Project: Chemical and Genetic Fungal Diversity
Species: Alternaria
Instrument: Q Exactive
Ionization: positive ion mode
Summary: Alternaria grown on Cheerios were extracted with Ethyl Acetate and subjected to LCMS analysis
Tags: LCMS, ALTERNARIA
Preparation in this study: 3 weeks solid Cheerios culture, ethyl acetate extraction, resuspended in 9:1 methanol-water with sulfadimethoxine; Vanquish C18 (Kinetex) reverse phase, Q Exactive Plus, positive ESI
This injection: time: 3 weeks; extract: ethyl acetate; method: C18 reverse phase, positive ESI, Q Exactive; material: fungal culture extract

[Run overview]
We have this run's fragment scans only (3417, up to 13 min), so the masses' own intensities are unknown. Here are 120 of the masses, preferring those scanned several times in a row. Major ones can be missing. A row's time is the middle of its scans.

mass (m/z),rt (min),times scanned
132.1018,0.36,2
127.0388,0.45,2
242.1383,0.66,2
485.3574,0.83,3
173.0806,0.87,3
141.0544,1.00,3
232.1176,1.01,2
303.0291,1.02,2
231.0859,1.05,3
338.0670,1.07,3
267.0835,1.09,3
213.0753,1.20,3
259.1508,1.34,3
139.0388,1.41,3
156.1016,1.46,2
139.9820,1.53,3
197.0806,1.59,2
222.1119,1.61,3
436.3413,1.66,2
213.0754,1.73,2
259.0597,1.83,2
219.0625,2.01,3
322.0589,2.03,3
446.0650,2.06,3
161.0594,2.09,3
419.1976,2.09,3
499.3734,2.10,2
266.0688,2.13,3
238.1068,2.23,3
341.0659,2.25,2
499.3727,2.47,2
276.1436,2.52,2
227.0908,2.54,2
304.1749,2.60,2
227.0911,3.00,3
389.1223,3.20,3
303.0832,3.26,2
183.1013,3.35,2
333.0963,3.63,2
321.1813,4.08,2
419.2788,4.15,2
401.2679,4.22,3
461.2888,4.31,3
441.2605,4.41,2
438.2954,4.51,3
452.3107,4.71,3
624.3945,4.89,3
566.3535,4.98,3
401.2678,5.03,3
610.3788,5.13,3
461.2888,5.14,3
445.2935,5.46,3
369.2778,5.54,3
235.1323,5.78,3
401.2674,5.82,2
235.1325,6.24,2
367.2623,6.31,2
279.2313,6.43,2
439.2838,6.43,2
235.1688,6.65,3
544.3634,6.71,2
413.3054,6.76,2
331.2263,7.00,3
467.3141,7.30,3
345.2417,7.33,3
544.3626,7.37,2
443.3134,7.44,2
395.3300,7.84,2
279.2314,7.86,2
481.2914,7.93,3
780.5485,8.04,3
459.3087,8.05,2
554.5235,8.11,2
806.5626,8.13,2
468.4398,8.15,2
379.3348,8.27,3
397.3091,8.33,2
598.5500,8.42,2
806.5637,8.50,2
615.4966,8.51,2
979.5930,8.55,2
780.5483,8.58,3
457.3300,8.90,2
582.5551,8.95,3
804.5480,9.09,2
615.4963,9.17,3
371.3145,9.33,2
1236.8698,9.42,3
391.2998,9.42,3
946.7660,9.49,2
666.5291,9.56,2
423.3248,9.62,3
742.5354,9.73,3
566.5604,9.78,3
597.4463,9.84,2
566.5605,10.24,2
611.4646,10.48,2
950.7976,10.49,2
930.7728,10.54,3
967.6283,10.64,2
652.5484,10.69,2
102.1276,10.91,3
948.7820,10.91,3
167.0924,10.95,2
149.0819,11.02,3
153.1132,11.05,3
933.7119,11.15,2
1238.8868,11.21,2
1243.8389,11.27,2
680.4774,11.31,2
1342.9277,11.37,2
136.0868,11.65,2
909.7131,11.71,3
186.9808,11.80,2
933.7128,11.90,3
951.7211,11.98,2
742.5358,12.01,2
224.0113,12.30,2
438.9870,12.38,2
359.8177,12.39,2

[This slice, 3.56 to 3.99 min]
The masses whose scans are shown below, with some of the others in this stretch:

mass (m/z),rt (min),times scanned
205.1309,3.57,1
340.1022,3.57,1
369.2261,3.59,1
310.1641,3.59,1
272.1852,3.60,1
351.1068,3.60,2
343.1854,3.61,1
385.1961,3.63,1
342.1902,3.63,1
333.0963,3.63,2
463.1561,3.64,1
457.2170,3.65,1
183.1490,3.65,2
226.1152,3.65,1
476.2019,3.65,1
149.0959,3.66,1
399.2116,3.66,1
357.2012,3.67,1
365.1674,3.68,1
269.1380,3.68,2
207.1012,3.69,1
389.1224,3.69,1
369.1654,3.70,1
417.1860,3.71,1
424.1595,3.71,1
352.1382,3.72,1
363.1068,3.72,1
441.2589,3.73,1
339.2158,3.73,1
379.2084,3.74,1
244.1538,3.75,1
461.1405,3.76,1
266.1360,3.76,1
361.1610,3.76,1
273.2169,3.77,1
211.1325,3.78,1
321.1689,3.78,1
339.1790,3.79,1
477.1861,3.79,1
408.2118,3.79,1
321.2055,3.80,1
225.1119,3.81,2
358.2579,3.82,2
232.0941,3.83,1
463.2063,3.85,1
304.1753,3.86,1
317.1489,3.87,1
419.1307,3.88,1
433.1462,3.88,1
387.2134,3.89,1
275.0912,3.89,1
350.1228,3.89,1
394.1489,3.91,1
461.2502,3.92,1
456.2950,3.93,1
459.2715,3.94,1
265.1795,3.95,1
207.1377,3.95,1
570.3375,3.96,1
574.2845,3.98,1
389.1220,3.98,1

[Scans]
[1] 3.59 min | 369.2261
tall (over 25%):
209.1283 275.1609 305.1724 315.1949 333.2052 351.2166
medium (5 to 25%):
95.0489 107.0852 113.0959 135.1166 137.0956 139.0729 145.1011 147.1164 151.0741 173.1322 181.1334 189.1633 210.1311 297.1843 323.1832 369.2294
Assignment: Ion C20H33O6+, likely [M+H]+ of C20H32O6; structure open. Confidence 0.85.
Assigned peaks: m/z 95.0489 C6H7O+; m/z 107.0852 C8H11+; m/z 113.0959 C7H13O+; m/z 135.1166 C10H15+; m/z 137.0956 C9H13O+; m/z 145.1011 C11H13+; m/z 147.1164 C11H15+; m/z 151.0741 C9H11O2+; m/z 173.1322 C13H17+ (loss of C7H16O6); m/z 189.1633 C14H21+ (loss of C6H12O6); m/z 297.1843 C20H25O2+; m/z 315.1949 C20H27O3+ (loss of 3 H2O); m/z 333.2052 C20H29O4+ (loss of 2 H2O); m/z 351.2166 C20H31O5+ (loss of H2O); m/z 369.2294 C20H33O6+ precursor

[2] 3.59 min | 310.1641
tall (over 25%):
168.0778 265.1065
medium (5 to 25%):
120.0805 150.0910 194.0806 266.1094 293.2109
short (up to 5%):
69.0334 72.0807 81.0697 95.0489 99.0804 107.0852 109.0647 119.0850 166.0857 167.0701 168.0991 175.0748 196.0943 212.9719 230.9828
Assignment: Ion formula C16H24NO5+; adduct and structure open. Confidence 0.95.
Assigned peaks: m/z 69.0334 C4H5O+; m/z 81.0697 C6H9+; m/z 107.0852 C8H11+; m/z 109.0647 C7H9O+; m/z 150.0910 C9H12NO+ (loss of C7H12O4); m/z 168.0778 C9H12O3+•; m/z 194.0806 C10H12NO3+ (loss of C6H12O2); m/z 265.1065 C14H17O5+ (loss of C2H7N)

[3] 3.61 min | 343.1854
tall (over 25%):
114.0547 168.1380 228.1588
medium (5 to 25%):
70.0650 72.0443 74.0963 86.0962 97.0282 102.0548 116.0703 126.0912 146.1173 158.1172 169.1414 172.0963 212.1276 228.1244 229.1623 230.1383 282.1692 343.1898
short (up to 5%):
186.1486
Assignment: Formula only (level 4): ion C16H27N2O6+; adduct uncertain.
Assigned peaks: m/z 70.0650 C4H8N+; m/z 72.0443 C3H6NO+; m/z 74.0963 C4H12N+; m/z 86.0962 C5H12N+; m/z 97.0282 C5H5O2+; m/z 102.0548 C4H8NO2+; m/z 114.0547 C5H8NO2+; m/z 116.0703 C5H10NO2+; m/z 126.0912 C7H12NO+; m/z 146.1173 C7H16NO2+ (loss of C9H11NO4); m/z 158.1172 C8H16NO2+ (loss of C8H11NO4); m/z 168.1380 C10H18NO+ (loss of C6H9NO5); m/z 172.0963 C8H14NO3+ (loss of C8H13NO3); m/z 186.1486 C10H20NO2+ (loss of C6H7NO4); m/z 212.1276 C11H18NO3+ (loss of C5H9NO3); m/z 228.1244 C14H16N2O+•; m/z 228.1588 C12H22NO3+ (loss of C4H5NO3); m/z 230.1383 C11H20NO4+ (loss of C5H7NO2); m/z 282.1692 C15H24NO4+ (loss of CH3NO2); m/z 343.1898 C16H27N2O6+ precursor

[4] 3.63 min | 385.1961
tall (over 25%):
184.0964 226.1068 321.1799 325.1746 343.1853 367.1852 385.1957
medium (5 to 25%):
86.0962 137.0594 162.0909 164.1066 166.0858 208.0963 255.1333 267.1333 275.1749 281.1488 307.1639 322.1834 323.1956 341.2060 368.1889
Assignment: Ion C18H29N2O7+, likely [M+H]+ of C18H28N2O7; structure open. Confidence 0.94. Class: Carboxylic acids and derivatives.
Assigned peaks: m/z 86.0962 C5H12N+; m/z 137.0594 C8H9O2+; m/z 162.0909 C10H12NO+; m/z 164.1066 C10H14NO+; m/z 166.0858 C9H12NO2+; m/z 184.0964 C9H14NO3+; m/z 208.0963 C11H14NO3+ (loss of C7H15NO4); m/z 226.1068 C11H16NO4+ (loss of C7H13NO3); m/z 255.1333 C12H19N2O4+ (loss of C6H10O3); m/z 267.1333 C13H19N2O4+ (loss of C5H10O3); m/z 275.1749 C16H23N2O2+ (loss of C2H6O5); m/z 281.1488 C14H21N2O4+ (loss of C4H8O3); m/z 307.1639 C16H23N2O4+ (loss of C2H6O3); m/z 321.1799 C17H25N2O4+ (loss of CH2O2 + H2O); m/z 323.1956 C17H27N2O4+ (loss of CH2O3); m/z 325.1746 C16H25N2O5+ (loss of C2H4O2); m/z 341.2060 C17H29N2O5+ (loss of CO2); m/z 343.1853 C16H27N2O6+ (loss of C2H2O); m/z 367.1852 C18H27N2O6+ (loss of H2O); m/z 385.1957 C18H29N2O7+ precursor

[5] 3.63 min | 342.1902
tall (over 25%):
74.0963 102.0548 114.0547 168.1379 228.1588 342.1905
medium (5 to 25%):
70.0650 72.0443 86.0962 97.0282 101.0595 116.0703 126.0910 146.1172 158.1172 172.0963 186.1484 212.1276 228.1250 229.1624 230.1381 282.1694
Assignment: Ion C17H28NO6+, likely [M+H]+ of C17H27NO6; structure open. Confidence 0.76.
Assigned peaks: m/z 70.0650 C4H8N+; m/z 72.0443 C3H6NO+; m/z 74.0963 C4H12N+; m/z 86.0962 C5H12N+; m/z 97.0282 C5H5O2+; m/z 101.0595 C5H9O2+; m/z 102.0548 C4H8NO2+; m/z 114.0547 C5H8NO2+; m/z 116.0703 C5H10NO2+; m/z 126.0910 C7H12NO+; m/z 146.1172 C7H16NO2+ (loss of C10H12O4); m/z 158.1172 C8H16NO2+ (loss of C9H12O4); m/z 168.1379 C10H18NO+ (loss of C7H10O5); m/z 172.0963 C8H14NO3+ (loss of C9H14O3); m/z 186.1484 C10H20NO2+ (loss of C7H8O4); m/z 212.1276 C11H18NO3+ (loss of C6H10O3); m/z 228.1588 C12H22NO3+ (loss of C5H6O3); m/z 230.1381 C11H20NO4+ (loss of C6H8O2); m/z 282.1694 C15H24NO4+ (loss of C2H4O2); m/z 342.1905 C17H28NO6+ precursor

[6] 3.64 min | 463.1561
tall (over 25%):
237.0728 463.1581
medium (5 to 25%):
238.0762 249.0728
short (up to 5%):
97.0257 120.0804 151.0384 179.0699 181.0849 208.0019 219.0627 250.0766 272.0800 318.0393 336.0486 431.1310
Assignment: Ion C21H28NaO10+, likely [M+Na]+ of C21H28O10; structure open. Confidence 0.97.
Assigned peaks: m/z 237.0728 C10H14NaO5+; m/z 249.0728 C11H14NaO5+; m/z 463.1581 C21H28NaO10+ precursor

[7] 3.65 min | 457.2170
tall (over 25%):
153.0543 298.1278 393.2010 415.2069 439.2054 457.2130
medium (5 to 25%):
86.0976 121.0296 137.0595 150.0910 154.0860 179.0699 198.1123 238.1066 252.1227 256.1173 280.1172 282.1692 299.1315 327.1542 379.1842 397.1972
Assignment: Ion C21H33N2O9+, likely [M+H]+ of C21H32N2O9; structure open. Confidence 0.94. Class: Carboxylic acids and derivatives.
Assigned peaks: m/z 137.0595 C8H9O2+; m/z 150.0910 C9H12NO+; m/z 153.0543 C8H9O3+; m/z 154.0860 C8H12NO2+; m/z 179.0699 C10H11O3+; m/z 198.1123 C10H16NO3+; m/z 238.1066 C12H16NO4+; m/z 252.1227 C13H18NO4+; m/z 256.1173 C12H18NO5+; m/z 280.1172 C14H18NO5+ (loss of C7H15NO4); m/z 282.1692 C15H24NO4+ (loss of C6H9NO5); m/z 298.1278 C14H20NO6+ (loss of C7H13NO3); m/z 327.1542 C15H23N2O6+ (loss of C6H10O3); m/z 393.2010 C20H29N2O6+ (loss of CH2O2 + H2O); m/z 397.1972 C19H29N2O7+ (loss of C2H4O2); m/z 415.2069 C19H31N2O8+ (loss of C2H2O); m/z 439.2054 C21H31N2O8+ (loss of H2O); m/z 457.2130 C21H33N2O9+ precursor

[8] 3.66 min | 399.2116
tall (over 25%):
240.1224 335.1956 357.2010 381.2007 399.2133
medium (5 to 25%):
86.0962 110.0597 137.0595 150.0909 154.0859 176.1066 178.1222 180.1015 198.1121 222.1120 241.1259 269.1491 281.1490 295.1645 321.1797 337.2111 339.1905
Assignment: Ion C19H31N2O7+, likely [M+H]+ of C19H30N2O7; structure open. Confidence 0.89.
Assigned peaks: m/z 86.0962 C5H12N+; m/z 110.0597 C6H8NO+; m/z 137.0595 C8H9O2+; m/z 150.0909 C9H12NO+; m/z 154.0859 C8H12NO2+; m/z 176.1066 C11H14NO+; m/z 178.1222 C11H16NO+; m/z 180.1015 C10H14NO2+; m/z 198.1121 C10H16NO3+; m/z 222.1120 C12H16NO3+ (loss of C7H15NO4); m/z 240.1224 C12H18NO4+ (loss of C7H13NO3); m/z 269.1491 C13H21N2O4+ (loss of C6H10O3); m/z 281.1490 C14H21N2O4+ (loss of C5H10O3); m/z 295.1645 C15H23N2O4+ (loss of C4H8O3); m/z 321.1797 C17H25N2O4+ (loss of C2H6O3); m/z 335.1956 C18H27N2O4+ (loss of CH2O2 + H2O); m/z 337.2111 C18H29N2O4+ (loss of CH2O3); m/z 339.1905 C17H27N2O5+ (loss of C2H4O2); m/z 357.2010 C17H29N2O6+ (loss of C2H2O); m/z 381.2007 C19H29N2O6+ (loss of H2O); m/z 399.2133 C19H31N2O7+ precursor

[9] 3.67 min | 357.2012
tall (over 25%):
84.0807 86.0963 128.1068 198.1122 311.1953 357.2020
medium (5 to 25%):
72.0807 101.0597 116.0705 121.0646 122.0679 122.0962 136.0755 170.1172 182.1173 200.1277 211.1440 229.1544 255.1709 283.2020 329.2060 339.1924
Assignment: Ion formula C17H29N2O6+; adduct and structure open. Confidence 0.96.
Assigned peaks: m/z 72.0807 C4H10N+; m/z 84.0807 C5H10N+; m/z 86.0963 C5H12N+; m/z 101.0597 C5H9O2+; m/z 116.0705 C5H10NO2+; m/z 121.0646 C8H9O+; m/z 122.0962 C8H12N+; m/z 128.1068 C7H14NO+; m/z 136.0755 C8H10NO+; m/z 170.1172 C9H16NO2+ (loss of C8H13NO4); m/z 182.1173 C10H16NO2+ (loss of C7H13NO4); m/z 198.1122 C10H16NO3+ (loss of C7H13NO3); m/z 200.1277 C10H18NO3+ (loss of C7H11NO3); m/z 211.1440 C11H19N2O2+ (loss of C6H10O4); m/z 229.1544 C11H21N2O3+ (loss of C6H8O3); m/z 283.2020 C15H27N2O3+ (loss of C2H2O3); m/z 311.1953 C16H27N2O4+ (loss of CH2O2); m/z 329.2060 C16H29N2O5+ (loss of CO); m/z 357.2020 C17H29N2O6+ precursor

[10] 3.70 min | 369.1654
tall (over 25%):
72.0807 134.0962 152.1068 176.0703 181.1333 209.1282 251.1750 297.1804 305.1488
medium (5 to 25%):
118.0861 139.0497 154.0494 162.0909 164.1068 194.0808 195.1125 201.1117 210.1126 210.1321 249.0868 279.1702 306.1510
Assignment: Tentative composition C17H25N2O7+. This ion alone may not settle the call. Confidence 0.50.
Assigned peaks: m/z 72.0807 C4H10N+; m/z 118.0861 C5H12NO2+; m/z 134.0962 C9H12N+; m/z 139.0497 C6H7N2O2+; m/z 152.1068 C9H14NO+; m/z 154.0494 C7H8NO3+; m/z 162.0909 C10H12NO+; m/z 164.1068 C10H14NO+; m/z 176.0703 C10H10NO2+ (loss of C7H15NO5); m/z 181.1333 C10H17N2O+ (loss of C7H8O6); m/z 194.0808 C10H12NO3+ (loss of C7H13NO4); m/z 195.1125 C10H15N2O2+ (loss of C7H10O5); m/z 201.1117 C10H17O4+ (loss of C7H8N2O3); m/z 209.1282 C11H17N2O2+ (loss of C6H8O5); m/z 210.1126 C11H16NO3+ (loss of C6H9NO4); m/z 249.0868 C12H13N2O4+ (loss of C5H12O3); m/z 251.1750 C14H23N2O2+ (loss of C3H2O5); m/z 279.1702 C15H23N2O3+ (loss of C2H2O4); m/z 297.1804 C15H25N2O4+ (loss of C2O3); m/z 305.1488 C16H21N2O4+ (loss of CH2O2 + H2O)

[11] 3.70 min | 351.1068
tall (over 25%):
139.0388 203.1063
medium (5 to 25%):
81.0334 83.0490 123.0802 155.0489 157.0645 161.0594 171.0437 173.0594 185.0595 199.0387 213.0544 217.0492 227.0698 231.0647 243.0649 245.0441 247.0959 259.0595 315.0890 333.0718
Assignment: Tentative composition C17H19O8+. Confidence 0.73.
Assigned peaks: m/z 81.0334 C5H5O+; m/z 83.0490 C5H7O+; m/z 123.0802 C8H11O+; m/z 139.0388 C7H7O3+; m/z 155.0489 C11H7O+ (loss of C6H12O7); m/z 157.0645 C11H9O+ (loss of C6H10O7); m/z 161.0594 C10H9O2+ (loss of C7H10O6); m/z 171.0437 C11H7O2+ (loss of C6H12O6); m/z 173.0594 C11H9O2+ (loss of C6H10O6); m/z 185.0595 C12H9O2+ (loss of C5H10O6); m/z 199.0387 C12H7O3+ (loss of C5H12O5); m/z 203.1063 C13H15O2+ (loss of C4H4O6); m/z 213.0544 C13H9O3+ (loss of C4H10O5); m/z 217.0492 C12H9O4+ (loss of C5H10O4); m/z 227.0698 C14H11O3+ (loss of C3H8O5); m/z 231.0647 C13H11O4+ (loss of C4H8O4); m/z 243.0649 C14H11O4+ (loss of C3H8O4); m/z 245.0441 C13H9O5+ (loss of C4H10O3); m/z 247.0959 C14H15O4+ (loss of C3H4O4); m/z 259.0595 C14H11O5+ (loss of C3H8O3)

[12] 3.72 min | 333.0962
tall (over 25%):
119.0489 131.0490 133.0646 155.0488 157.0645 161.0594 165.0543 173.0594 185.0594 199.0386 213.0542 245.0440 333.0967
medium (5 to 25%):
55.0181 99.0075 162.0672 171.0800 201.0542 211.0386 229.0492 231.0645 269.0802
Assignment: Ion formula C17H17O7+; adduct and structure open. Confidence 1.00.
Assigned peaks: m/z 55.0181 C3H3O+; m/z 99.0075 C4H3O3+; m/z 119.0489 C8H7O+; m/z 131.0490 C9H7O+; m/z 133.0646 C9H9O+; m/z 155.0488 C11H7O+ (loss of C6H10O6); m/z 157.0645 C11H9O+ (loss of C6H8O6); m/z 161.0594 C10H9O2+ (loss of C7H8O5); m/z 162.0672 C10H10O2+•; m/z 165.0543 C9H9O3+ (loss of C8H8O4); m/z 171.0800 C12H11O+ (loss of C5H6O6); m/z 173.0594 C11H9O2+ (loss of C6H8O5); m/z 185.0594 C12H9O2+ (loss of C5H8O5); m/z 199.0386 C12H7O3+ (loss of C5H10O4); m/z 201.0542 C12H9O3+ (loss of C5H8O4); m/z 211.0386 C13H7O3+ (loss of C4H10O4); m/z 213.0542 C13H9O3+ (loss of C4H8O4); m/z 229.0492 C13H9O4+ (loss of C4H8O3); m/z 231.0645 C13H11O4+ (loss of C4H6O3); m/z 245.0440 C13H9O5+ (loss of C4H8O2); m/z 269.0802 C16H13O4+ (loss of CH2O2 + H2O); m/z 333.0967 C17H17O7+ precursor

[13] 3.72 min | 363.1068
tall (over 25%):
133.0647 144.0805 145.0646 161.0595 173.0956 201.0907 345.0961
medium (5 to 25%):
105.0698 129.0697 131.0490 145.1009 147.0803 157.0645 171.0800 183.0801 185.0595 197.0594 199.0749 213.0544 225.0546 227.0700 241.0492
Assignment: Ion C18H19O8+, likely [M+H]+ of C18H18O8; structure open. Confidence 0.92.
Assigned peaks: m/z 105.0698 C8H9+; m/z 129.0697 C10H9+; m/z 131.0490 C9H7O+; m/z 133.0647 C9H9O+; m/z 145.0646 C10H9O+; m/z 145.1009 C11H13+; m/z 147.0803 C10H11O+; m/z 157.0645 C11H9O+; m/z 161.0595 C10H9O2+; m/z 171.0800 C12H11O+ (loss of C6H8O7); m/z 173.0956 C12H13O+ (loss of C6H6O7); m/z 183.0801 C13H11O+ (loss of C5H8O7); m/z 185.0595 C12H9O2+ (loss of C6H10O6); m/z 197.0594 C13H9O2+ (loss of C5H10O6); m/z 199.0749 C13H11O2+ (loss of C5H8O6); m/z 201.0907 C13H13O2+ (loss of C5H6O6); m/z 213.0544 C13H9O3+ (loss of C5H10O5); m/z 225.0546 C14H9O3+ (loss of C4H10O5); m/z 227.0700 C14H11O3+ (loss of C4H8O5); m/z 241.0492 C14H9O4+ (loss of C4H10O4); m/z 345.0961 C18H17O7+ (loss of H2O)

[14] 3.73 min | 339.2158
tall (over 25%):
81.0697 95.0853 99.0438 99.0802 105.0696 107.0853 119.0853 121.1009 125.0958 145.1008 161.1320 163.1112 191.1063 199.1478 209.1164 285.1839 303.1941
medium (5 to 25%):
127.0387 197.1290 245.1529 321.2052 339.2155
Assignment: Ion formula C19H31O5+; adduct and structure open. Confidence 1.00.
Assigned peaks: m/z 81.0697 C6H9+; m/z 95.0853 C7H11+; m/z 99.0438 C5H7O2+; m/z 99.0802 C6H11O+; m/z 105.0696 C8H9+; m/z 107.0853 C8H11+; m/z 119.0853 C9H11+; m/z 125.0958 C8H13O+; m/z 127.0387 C6H7O3+; m/z 145.1008 C11H13+ (loss of C8H18O5); m/z 161.1320 C12H17+ (loss of C7H14O5); m/z 163.1112 C11H15O+ (loss of C8H16O4); m/z 191.1063 C12H15O2+ (loss of C7H16O3); m/z 209.1164 C12H17O3+ (loss of C7H14O2); m/z 245.1529 C16H21O2+; m/z 285.1839 C19H25O2+ (loss of 3 H2O); m/z 303.1941 C19H27O3+ (loss of 2 H2O); m/z 321.2052 C19H29O4+ (loss of H2O); m/z 339.2155 C19H31O5+ precursor

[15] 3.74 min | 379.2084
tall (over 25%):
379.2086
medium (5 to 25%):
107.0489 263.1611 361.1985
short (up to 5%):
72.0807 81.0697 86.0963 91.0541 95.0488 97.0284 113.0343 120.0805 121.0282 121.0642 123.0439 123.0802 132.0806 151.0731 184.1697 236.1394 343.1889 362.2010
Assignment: Candidate ion formulas, none certain: C17H27N6O4+ 0.28. Neutral losses: H2O to 361.1985. Small ions: 132.0806 C9H10N+, 123.0802 C8H11O+, 123.0439 C7H7O2+, 121.0642 C8H9O+, 120.0805 C8H10N+, 113.0343 C4H5N2O2+, 107.0489 C7H7O+, 97.0284 C5H5O2+, 95.0488 C6H7O+, 91.0541 C7H7+, 86.0963 C5H12N+, 81.0697 C6H9+, 72.0807 C4H10N+. Often a marker: 91.0541 (benzyl or tropylium), 86.0963 (leucine or isoleucine immonium); isomers are possible.

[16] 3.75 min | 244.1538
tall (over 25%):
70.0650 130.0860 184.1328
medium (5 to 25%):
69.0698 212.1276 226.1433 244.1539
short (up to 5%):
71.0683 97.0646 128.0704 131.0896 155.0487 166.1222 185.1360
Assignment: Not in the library, but it fragments like 3-hydroxypentanoyl proline (CCC(O)CC(=O)N1CCCC1C(=O)O) offset by +28.0313 = +C2H4. (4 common, 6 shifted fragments) Formula C12H21NO4, [M+H]+. Treat the relationship as a lead only.
Assigned peaks: m/z 70.0650 C4H8N+ (loss of C8H14O4); m/z 97.0646 C6H9O+ (loss of C6H13NO3); m/z 128.0704 C6H10NO2+ (loss of C6H12O2); m/z 130.0860 C6H12NO2+ (loss of C6H10O2); m/z 166.1222 C10H16NO+ (loss of C2H6O3); m/z 184.1328 C10H18NO2+ (loss of C2H4O2); m/z 212.1276 C11H18NO3+ (loss of CH4O); m/z 226.1433 C12H20NO3+ (loss of H2O); m/z 244.1539 C12H22NO4+ precursor

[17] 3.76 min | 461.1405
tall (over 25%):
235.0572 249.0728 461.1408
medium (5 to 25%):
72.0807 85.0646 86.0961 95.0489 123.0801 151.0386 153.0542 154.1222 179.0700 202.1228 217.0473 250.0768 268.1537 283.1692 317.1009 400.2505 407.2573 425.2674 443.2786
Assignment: Ion C21H26NaO10+, likely [M+Na]+ of C21H26O10; structure open. Confidence 0.97.
Assigned peaks: m/z 85.0646 C5H9O+; m/z 95.0489 C6H7O+; m/z 123.0801 C8H11O+; m/z 151.0386 C8H7O3+; m/z 153.0542 C8H9O3+; m/z 179.0700 C10H11O3+; m/z 217.0473 C10H10NaO4+; m/z 235.0572 C10H12NaO5+; m/z 249.0728 C11H14NaO5+; m/z 317.1009 C17H17O6+ (loss of C4H9NaO4); m/z 461.1408 C21H26NaO10+ precursor

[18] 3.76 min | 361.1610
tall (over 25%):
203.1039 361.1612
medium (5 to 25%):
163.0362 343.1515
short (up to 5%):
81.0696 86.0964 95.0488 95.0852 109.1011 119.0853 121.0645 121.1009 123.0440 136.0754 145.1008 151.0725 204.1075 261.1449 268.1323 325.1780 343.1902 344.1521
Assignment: Ion C18H26NaO6+, likely [M+Na]+ of C18H26O6; structure open. Confidence 0.93.
Assigned peaks: m/z 81.0696 C6H9+; m/z 95.0488 C6H7O+; m/z 95.0852 C7H11+; m/z 109.1011 C8H13+; m/z 119.0853 C9H11+; m/z 121.0645 C8H9O+; m/z 123.0440 C7H7O2+; m/z 145.1008 C11H13+; m/z 151.0725 C7H12NaO2+; m/z 163.0362 C7H8NaO3+ (loss of C11H18O3); m/z 203.1039 C11H16NaO2+ (loss of C7H10O4); m/z 261.1449 C14H22NaO3+ (loss of C4H4O3); m/z 343.1515 C18H24NaO5+ (loss of H2O); m/z 361.1612 C18H26NaO6+ precursor

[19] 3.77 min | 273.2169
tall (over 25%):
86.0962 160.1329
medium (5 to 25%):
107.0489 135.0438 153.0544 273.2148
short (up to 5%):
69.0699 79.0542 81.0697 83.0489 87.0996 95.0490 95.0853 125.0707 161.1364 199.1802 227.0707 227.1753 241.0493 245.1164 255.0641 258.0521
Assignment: Ion C14H29N2O3+, likely [M+H]+ of C14H28N2O3; structure open. Confidence 0.96.
Assigned peaks: m/z 69.0699 C5H9+; m/z 86.0962 C5H12N+ (loss of C9H17NO3); m/z 107.0489 C7H7O+; m/z 135.0438 C8H7O2+; m/z 160.1329 C8H18NO2+ (loss of C6H11NO); m/z 273.2148 C14H29N2O3+ precursor

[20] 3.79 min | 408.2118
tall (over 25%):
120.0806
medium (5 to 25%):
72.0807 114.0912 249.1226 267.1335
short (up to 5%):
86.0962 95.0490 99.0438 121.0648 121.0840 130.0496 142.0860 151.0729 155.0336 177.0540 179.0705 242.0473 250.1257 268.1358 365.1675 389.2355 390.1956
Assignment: Ion C20H30N3O6+, likely [M+H]+ of C20H29N3O6; structure open. Confidence 0.99.
Assigned peaks: m/z 72.0807 C4H10N+; m/z 114.0912 C6H12NO+; m/z 120.0806 C8H10N+; m/z 249.1226 C13H17N2O3+ (loss of C7H13NO3); m/z 267.1335 C13H19N2O4+ (loss of C7H11NO2)
Ranked candidates for C20H29N3O6 [M+H]+: CC(=O)NC(C(=O)NC(Cc1ccccc1)C(=O)NC(C(=O)O)C(C)O)C(C)C (in silico): 0.15; none of these: 0.85

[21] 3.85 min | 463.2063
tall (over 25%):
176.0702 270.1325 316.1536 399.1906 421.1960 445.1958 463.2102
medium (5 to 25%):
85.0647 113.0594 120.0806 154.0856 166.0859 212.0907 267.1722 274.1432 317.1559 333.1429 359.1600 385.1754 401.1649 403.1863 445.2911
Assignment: Tentative composition C23H31N2O8+. Confidence 0.76.
Assigned peaks: m/z 85.0647 C5H9O+; m/z 113.0594 C6H9O2+; m/z 120.0806 C8H10N+; m/z 154.0856 C8H12NO2+; m/z 166.0859 C9H12NO2+; m/z 176.0702 C10H10NO2+; m/z 212.0907 C10H14NO4+; m/z 270.1325 C13H20NO5+ (loss of C10H11NO3); m/z 274.1432 C16H20NO3+ (loss of C7H11NO5); m/z 316.1536 C18H22NO4+ (loss of C5H9NO4); m/z 333.1429 C17H21N2O5+ (loss of C6H10O3); m/z 359.1600 C19H23N2O5+ (loss of C4H8O3); m/z 385.1754 C21H25N2O5+ (loss of C2H6O3); m/z 399.1906 C22H27N2O5+ (loss of CH2O2 + H2O); m/z 403.1863 C21H27N2O6+ (loss of C2H4O2); m/z 421.1960 C21H29N2O7+ (loss of C2H2O); m/z 445.1958 C23H29N2O7+ (loss of H2O); m/z 463.2102 C23H31N2O8+ precursor

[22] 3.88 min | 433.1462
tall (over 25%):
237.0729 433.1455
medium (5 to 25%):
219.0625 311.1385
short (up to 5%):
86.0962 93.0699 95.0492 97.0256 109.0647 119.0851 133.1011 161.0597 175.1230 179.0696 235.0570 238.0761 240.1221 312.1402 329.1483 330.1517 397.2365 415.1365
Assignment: Tentative composition C20H26NaO9+. Confidence 0.87.
Assigned peaks: m/z 95.0492 C6H7O+; m/z 119.0851 C9H11+; m/z 219.0625 C10H12NaO4+; m/z 237.0729 C10H14NaO5+ (loss of C10H12O4); m/z 433.1455 C20H26NaO9+ precursor

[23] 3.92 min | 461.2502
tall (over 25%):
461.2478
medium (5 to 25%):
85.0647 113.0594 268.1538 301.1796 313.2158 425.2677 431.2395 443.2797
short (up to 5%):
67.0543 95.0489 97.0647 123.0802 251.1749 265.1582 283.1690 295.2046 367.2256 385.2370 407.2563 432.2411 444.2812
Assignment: Neutral losses: CH2O to 431.2395. Small ions: 123.0802 C8H11O+, 113.0594 C6H9O2+, 97.0647 C6H9O+, 95.0489 C6H7O+, 85.0647 C5H9O+, 67.0543 C5H7+.

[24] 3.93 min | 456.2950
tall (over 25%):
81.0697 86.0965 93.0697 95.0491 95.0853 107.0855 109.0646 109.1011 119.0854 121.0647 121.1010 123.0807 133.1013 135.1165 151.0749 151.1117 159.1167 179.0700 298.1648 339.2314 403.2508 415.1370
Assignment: Tentative composition C24H42NO7+. Confidence 0.83.
Assigned peaks: m/z 81.0697 C6H9+; m/z 93.0697 C7H9+; m/z 95.0491 C6H7O+; m/z 95.0853 C7H11+; m/z 107.0855 C8H11+; m/z 109.0646 C7H9O+; m/z 109.1011 C8H13+; m/z 119.0854 C9H11+; m/z 121.0647 C8H9O+; m/z 123.0807 C8H11O+; m/z 133.1013 C10H13+; m/z 135.1165 C10H15+; m/z 151.0749 C9H11O2+; m/z 151.1117 C10H15O+; m/z 159.1167 C12H15+; m/z 179.0700 C10H11O3+; m/z 298.1648 C15H24NO5+ (loss of C9H18O2); m/z 339.2314 C23H31O2+

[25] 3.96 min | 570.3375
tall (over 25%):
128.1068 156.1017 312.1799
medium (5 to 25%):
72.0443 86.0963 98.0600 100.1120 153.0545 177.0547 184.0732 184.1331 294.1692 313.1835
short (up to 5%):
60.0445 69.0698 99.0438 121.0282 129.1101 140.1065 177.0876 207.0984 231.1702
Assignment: Candidate ion formulas, none certain: C28H48N3O9+ 0.86. Top candidate: [M+H]+ of C28H47N3O9. Under C28H48N3O9+: peaks explained: 312.1799 C16H26NO5+, 294.1692 C16H24NO4+, 184.1331 C10H18NO2+, 177.0547 C10H9O3+, 156.1017 C8H14NO2+, 153.0545 C8H9O3+, 128.1068 C7H14NO+, 121.0282 C7H5O2+, 100.1120 C6H14N+, 99.0438 C5H7O2+, 98.0600 C5H8NO+, 86.0963 C5H12N+, 72.0443 C3H6NO+, 69.0698 C5H9+.

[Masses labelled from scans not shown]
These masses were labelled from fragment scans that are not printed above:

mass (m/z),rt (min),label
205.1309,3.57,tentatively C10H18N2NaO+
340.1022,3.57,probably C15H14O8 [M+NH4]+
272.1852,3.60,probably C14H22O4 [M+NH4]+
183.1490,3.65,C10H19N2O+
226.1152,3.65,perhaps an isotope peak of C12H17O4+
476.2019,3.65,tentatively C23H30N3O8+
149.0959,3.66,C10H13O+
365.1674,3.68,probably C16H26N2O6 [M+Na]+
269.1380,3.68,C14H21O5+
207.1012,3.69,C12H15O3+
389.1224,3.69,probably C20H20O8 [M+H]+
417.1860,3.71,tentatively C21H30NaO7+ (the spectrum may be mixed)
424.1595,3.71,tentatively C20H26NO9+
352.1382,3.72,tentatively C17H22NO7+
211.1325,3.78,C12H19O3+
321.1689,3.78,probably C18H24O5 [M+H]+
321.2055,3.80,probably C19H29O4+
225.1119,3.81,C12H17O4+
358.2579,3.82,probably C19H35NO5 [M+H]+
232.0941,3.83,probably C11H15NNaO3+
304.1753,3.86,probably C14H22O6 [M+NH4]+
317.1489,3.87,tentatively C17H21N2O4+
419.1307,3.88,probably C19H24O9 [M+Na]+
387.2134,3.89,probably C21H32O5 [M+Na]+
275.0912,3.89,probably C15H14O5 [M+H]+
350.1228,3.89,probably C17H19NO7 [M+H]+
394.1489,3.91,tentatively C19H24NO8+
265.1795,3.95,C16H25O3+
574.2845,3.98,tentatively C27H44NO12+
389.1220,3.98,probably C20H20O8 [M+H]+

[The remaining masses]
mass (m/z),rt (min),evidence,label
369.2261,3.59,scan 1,probably C20H32O6 [M+H]+
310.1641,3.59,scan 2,C16H24NO5+
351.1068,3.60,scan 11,tentatively C17H19O8+
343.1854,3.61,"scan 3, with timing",probably [M+H]+ of the molecule that gives 365.1674 (C16H26N2O6)
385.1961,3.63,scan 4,probably C18H28N2O7 [M+H]+
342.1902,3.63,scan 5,probably C17H27NO6 [M+H]+
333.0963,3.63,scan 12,C17H17O7+
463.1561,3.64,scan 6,probably C21H28O10 [M+Na]+
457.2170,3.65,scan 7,probably C21H32N2O9 [M+H]+
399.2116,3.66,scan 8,probably C19H30N2O7 [M+H]+
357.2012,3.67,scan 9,C17H29N2O6+
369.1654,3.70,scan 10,tentatively C17H25N2O7+
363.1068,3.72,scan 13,probably C18H18O8 [M+H]+
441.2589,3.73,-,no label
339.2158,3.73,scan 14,C19H31O5+
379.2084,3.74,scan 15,no label
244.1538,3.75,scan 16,probably C12H21NO4 [M+H]+
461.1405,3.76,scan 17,probably C21H26O10 [M+Na]+
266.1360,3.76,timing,probably [M+Na]+ of the molecule that gives 244.1538 (C12H21NO4)
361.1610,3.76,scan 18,probably C18H26O6 [M+Na]+
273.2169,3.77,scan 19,probably C14H28N2O3 [M+H]+
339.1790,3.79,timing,probably [M+H]+ of the molecule that gives 361.1610 (C18H26O6)
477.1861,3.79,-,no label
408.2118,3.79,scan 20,probably C20H29N3O6 [M+H]+
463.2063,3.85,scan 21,tentatively C23H31N2O8+
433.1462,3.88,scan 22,tentatively C20H26NaO9+
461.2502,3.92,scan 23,no label
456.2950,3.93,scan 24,tentatively C24H42NO7+
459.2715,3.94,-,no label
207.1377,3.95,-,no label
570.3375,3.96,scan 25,no label

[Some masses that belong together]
- At 3.68 min, 2 masses probably come from one molecule, C16H26N2O6: 365.1674 [M+Na]+ and 343.1854 [M+H]+.
- At 3.75 min, 2 masses probably come from one molecule, C12H21NO4: 244.1538 [M+H]+ and 266.1360 [M+Na]+.
- At 3.76 min, 2 masses probably come from one molecule, C18H26O6: 361.1610 [M+Na]+ and 339.1790 [M+H]+.